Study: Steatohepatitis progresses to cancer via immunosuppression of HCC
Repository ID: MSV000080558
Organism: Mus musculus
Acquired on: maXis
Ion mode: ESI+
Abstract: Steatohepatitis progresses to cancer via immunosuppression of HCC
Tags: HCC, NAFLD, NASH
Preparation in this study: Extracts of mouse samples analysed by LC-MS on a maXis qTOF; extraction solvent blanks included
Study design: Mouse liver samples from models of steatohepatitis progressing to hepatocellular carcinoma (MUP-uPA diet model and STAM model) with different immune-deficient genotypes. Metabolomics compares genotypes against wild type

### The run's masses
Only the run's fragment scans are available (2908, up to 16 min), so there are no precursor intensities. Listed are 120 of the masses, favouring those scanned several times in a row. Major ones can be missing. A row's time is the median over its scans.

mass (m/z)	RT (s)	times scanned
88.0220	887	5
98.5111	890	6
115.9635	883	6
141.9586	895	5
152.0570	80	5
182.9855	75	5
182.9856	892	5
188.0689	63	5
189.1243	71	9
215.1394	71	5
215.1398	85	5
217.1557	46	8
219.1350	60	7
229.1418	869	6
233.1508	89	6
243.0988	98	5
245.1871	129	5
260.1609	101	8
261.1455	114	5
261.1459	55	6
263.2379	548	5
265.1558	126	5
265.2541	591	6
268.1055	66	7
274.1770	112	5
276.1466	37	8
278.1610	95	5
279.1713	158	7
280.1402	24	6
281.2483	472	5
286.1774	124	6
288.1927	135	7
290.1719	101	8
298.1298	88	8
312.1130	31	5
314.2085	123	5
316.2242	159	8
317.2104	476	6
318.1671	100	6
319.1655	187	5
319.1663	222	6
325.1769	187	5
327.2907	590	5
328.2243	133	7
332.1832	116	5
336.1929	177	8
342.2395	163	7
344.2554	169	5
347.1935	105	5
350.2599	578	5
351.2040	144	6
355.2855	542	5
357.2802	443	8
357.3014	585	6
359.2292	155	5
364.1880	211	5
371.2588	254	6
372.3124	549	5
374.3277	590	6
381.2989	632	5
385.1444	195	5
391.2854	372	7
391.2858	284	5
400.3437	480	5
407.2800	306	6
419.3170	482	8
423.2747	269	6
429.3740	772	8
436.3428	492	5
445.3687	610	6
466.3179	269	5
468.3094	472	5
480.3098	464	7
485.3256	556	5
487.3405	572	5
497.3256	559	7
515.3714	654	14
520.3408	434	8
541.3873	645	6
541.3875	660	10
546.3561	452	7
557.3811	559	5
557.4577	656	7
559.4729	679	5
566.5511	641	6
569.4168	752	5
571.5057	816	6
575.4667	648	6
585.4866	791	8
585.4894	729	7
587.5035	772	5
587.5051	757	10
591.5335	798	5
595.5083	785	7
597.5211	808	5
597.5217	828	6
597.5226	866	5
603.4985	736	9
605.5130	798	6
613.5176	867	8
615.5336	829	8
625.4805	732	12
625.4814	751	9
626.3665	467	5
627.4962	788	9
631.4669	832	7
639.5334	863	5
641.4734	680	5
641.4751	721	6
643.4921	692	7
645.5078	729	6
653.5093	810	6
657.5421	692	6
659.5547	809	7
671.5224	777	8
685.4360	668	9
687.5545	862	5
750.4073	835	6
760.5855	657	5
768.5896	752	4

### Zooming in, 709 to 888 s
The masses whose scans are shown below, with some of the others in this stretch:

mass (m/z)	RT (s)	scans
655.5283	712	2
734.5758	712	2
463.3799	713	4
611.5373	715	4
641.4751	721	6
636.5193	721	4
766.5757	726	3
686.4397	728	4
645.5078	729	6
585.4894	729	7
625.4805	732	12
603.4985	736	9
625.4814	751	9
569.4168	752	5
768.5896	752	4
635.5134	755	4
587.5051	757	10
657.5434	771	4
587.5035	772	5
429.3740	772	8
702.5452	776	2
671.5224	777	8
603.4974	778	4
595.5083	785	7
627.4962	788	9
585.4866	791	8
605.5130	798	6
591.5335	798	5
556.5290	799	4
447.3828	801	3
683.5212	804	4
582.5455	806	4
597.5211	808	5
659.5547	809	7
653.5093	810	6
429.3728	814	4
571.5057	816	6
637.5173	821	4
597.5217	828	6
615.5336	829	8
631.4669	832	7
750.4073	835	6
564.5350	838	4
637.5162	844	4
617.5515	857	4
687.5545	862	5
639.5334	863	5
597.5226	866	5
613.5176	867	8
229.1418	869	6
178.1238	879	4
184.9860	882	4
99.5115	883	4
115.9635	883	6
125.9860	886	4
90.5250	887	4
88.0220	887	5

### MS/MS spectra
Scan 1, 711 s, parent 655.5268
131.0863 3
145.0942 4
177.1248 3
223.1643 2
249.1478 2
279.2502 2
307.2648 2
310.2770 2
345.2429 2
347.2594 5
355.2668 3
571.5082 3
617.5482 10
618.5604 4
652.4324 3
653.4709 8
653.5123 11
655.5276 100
By mass alone: 131.0863 C10H11+.

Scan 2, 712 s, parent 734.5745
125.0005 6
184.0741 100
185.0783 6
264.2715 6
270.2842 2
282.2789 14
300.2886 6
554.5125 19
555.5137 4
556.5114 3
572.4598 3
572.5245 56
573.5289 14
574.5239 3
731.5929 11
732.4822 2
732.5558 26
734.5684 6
phosphatidylcholine; PC 32:0; C40H80NO8P; [M+H]+.
Peak assignments: 734.5684 C40H81NO8P+ (precursor); 572.5245 C34H70NO5+; 554.5125 C34H68NO4+; 300.2886 C18H38NO2+; 282.2789 C18H36NO+; 184.0741 C5H15NO4P+; 125.0005 C2H6O4P+

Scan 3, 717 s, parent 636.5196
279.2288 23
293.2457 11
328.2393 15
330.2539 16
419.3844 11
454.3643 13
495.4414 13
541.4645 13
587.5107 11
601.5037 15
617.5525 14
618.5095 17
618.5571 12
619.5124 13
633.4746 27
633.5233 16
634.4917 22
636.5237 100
Best ion formula, uncertain: C38H70NO6+.

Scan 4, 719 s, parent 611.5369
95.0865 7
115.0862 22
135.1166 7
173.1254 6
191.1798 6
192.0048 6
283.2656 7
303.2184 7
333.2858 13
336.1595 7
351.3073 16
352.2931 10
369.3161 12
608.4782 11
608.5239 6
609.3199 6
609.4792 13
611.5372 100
Ion formula C36H71N2O5+; adduct and structure open. A better scan would help confirm this.

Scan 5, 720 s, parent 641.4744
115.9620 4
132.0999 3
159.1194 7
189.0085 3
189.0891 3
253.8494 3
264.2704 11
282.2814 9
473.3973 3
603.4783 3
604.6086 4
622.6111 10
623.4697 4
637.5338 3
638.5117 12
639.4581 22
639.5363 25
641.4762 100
Best ion formula, uncertain: C40H65O6+. A better scan would help confirm this.

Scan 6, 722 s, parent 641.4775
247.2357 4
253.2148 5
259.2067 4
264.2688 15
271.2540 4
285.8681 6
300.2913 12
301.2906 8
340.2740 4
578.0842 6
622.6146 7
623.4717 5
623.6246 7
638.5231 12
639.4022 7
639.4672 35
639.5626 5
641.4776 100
Best ion formula, uncertain: C40H65O6+.

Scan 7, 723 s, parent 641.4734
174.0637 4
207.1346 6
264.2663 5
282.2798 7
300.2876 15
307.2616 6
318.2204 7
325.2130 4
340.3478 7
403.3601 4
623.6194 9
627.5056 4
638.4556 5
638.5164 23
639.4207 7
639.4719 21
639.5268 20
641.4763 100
Best ion formula, uncertain: C40H65O6+. A better scan would help confirm this.

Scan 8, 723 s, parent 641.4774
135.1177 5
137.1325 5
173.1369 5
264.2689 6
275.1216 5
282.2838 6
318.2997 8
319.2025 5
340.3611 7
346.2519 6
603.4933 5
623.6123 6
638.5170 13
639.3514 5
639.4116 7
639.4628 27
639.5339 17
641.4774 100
Best ion formula, uncertain: C40H65O6+. A better scan would help confirm this.

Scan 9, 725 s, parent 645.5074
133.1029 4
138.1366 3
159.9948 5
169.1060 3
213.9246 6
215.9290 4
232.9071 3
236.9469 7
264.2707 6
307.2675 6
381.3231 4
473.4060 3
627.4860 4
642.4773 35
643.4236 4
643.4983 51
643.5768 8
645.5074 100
Best ion formula, uncertain: C40H69O6+. A better scan would help confirm this.

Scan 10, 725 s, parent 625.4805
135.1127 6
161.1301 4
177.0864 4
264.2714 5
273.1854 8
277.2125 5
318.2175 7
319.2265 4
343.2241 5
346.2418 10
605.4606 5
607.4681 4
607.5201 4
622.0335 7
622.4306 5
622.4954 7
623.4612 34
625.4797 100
Best ion formula, uncertain: C40H65O5+. A better scan would help confirm this.

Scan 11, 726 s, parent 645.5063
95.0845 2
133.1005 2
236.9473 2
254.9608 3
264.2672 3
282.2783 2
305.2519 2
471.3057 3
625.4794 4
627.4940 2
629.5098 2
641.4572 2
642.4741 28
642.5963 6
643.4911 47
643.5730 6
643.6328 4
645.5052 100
Best ion formula, uncertain: C40H69O6+. A better scan would help confirm this.

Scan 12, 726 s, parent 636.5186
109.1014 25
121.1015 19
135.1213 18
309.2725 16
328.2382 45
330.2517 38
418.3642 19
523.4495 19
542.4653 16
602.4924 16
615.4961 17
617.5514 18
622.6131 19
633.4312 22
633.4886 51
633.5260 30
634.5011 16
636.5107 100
By mass alone: 121.1015 C9H13+, 109.1014 C8H13+.

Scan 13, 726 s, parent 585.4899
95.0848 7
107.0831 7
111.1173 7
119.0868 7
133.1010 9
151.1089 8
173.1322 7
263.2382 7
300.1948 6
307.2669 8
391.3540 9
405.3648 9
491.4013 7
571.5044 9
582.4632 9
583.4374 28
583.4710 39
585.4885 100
Best ion formula, uncertain: C38H65O4+. A better scan would help confirm this.

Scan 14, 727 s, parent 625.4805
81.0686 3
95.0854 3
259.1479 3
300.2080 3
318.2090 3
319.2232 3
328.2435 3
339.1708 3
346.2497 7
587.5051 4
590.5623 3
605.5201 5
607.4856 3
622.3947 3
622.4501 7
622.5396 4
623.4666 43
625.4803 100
Best ion formula, uncertain: C40H65O5+. A better scan would help confirm this.

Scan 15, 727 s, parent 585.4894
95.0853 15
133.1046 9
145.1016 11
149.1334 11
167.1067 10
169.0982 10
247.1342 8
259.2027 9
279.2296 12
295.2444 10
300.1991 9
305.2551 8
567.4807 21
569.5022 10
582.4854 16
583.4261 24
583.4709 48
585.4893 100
Best ion formula, uncertain: C38H65O4+.

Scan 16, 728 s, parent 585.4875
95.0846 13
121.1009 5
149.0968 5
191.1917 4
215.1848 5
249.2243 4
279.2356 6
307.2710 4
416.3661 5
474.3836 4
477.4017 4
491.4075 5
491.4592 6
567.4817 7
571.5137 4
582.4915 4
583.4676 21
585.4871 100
Best ion formula, uncertain: C38H65O4+. A better scan would help confirm this.

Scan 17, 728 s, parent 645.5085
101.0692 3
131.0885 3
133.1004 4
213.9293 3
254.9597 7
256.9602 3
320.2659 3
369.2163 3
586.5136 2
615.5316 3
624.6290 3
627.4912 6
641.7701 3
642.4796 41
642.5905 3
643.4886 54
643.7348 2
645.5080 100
Best ion formula, uncertain: C40H69O6+. A better scan would help confirm this.

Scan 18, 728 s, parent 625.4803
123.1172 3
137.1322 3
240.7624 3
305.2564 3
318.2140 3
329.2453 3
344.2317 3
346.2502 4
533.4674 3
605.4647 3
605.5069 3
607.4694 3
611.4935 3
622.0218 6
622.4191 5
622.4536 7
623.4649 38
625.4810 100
Best ion formula, uncertain: C40H65O5+. A better scan would help confirm this.

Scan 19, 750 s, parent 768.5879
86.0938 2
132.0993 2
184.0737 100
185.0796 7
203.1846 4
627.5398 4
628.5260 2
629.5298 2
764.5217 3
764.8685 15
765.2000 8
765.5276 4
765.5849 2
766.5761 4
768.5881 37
ether phosphatidylcholine; PC O-36:4; C44H82NO7P; [M+H]+.
Peak assignments: 768.5881 C44H83NO7P+ (precursor); 184.0737 C5H15NO4P+

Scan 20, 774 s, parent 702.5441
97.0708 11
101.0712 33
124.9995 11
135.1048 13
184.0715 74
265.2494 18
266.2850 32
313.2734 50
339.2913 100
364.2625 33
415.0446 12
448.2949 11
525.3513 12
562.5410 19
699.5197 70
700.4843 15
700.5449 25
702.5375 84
Ion formula C39H77NO7P+; adduct and structure open. Likely class: Glycerophospholipids.
Peak assignments: 702.5375 C39H77NO7P+ (precursor); 313.2734 C19H37O3+; 266.2850 C18H36N+; 135.1048 C9H13N+•; 124.9995 C2H6O4P+

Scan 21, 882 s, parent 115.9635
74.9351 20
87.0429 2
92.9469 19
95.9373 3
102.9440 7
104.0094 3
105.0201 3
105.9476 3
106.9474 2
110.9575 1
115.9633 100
Likely inorganic or metal-containing ion.

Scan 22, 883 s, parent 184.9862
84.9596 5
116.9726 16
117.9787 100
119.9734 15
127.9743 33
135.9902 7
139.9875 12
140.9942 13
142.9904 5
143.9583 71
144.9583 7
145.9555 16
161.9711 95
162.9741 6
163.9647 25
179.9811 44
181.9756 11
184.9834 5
Likely inorganic or metal-containing ion.

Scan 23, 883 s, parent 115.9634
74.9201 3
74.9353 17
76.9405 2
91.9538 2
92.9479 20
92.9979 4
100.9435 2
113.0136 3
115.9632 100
Likely inorganic or metal-containing ion. A better scan would help confirm this.

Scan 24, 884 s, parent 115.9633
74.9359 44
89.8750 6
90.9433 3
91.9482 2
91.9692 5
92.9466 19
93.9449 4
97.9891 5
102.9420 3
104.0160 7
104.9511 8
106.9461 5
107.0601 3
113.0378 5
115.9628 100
Likely inorganic or metal-containing ion. A better scan would help confirm this.

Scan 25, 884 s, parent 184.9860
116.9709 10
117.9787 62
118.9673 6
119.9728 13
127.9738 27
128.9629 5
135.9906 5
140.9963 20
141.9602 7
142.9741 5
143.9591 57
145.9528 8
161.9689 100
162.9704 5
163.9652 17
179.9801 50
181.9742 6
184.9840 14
Likely inorganic or metal-containing ion.

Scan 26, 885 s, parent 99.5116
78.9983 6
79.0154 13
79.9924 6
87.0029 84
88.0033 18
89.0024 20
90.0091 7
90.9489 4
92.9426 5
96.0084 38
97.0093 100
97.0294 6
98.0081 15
No annotation.

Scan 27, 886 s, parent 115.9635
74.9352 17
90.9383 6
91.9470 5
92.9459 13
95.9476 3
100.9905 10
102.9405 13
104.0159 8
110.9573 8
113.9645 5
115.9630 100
Likely inorganic or metal-containing ion.

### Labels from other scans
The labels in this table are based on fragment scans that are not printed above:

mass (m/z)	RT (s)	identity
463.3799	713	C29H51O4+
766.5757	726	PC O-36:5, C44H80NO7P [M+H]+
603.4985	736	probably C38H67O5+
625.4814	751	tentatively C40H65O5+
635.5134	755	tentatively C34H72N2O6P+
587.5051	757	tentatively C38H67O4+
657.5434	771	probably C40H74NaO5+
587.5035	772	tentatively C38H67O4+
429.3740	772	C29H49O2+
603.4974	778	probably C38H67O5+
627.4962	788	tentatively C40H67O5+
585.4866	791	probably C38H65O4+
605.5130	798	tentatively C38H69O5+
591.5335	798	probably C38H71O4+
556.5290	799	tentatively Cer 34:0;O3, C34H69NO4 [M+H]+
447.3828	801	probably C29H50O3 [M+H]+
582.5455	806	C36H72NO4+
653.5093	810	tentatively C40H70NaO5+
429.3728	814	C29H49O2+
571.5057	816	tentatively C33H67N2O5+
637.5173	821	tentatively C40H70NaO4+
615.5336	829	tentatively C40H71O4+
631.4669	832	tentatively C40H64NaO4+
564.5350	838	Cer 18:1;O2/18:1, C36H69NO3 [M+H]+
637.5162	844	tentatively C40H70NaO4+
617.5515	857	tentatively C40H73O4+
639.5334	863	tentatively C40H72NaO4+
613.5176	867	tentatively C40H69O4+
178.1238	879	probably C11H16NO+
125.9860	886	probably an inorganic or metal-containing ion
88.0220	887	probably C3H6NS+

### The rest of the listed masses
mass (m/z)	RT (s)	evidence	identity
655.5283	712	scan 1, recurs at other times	unknown (perhaps background, or a peak's tail)
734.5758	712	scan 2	PC 32:0, C40H80NO8P [M+H]+
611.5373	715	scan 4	probably C36H71N2O5+
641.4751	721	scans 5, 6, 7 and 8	tentatively C40H65O6+
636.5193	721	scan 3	tentatively C38H70NO6+
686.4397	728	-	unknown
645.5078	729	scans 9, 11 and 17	tentatively C40H69O6+
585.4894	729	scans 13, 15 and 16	tentatively C38H65O4+
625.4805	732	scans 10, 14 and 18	tentatively C40H65O5+
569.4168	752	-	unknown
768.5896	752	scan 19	PC O-36:4, C44H82NO7P [M+H]+
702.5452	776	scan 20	C39H77NO7P+
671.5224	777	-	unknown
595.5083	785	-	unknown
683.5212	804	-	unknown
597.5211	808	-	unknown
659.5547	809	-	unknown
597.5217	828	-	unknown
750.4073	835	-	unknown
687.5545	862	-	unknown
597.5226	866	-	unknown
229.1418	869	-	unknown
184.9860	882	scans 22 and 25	probably an inorganic or metal-containing ion
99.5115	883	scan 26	unknown
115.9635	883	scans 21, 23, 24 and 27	probably an inorganic or metal-containing ion
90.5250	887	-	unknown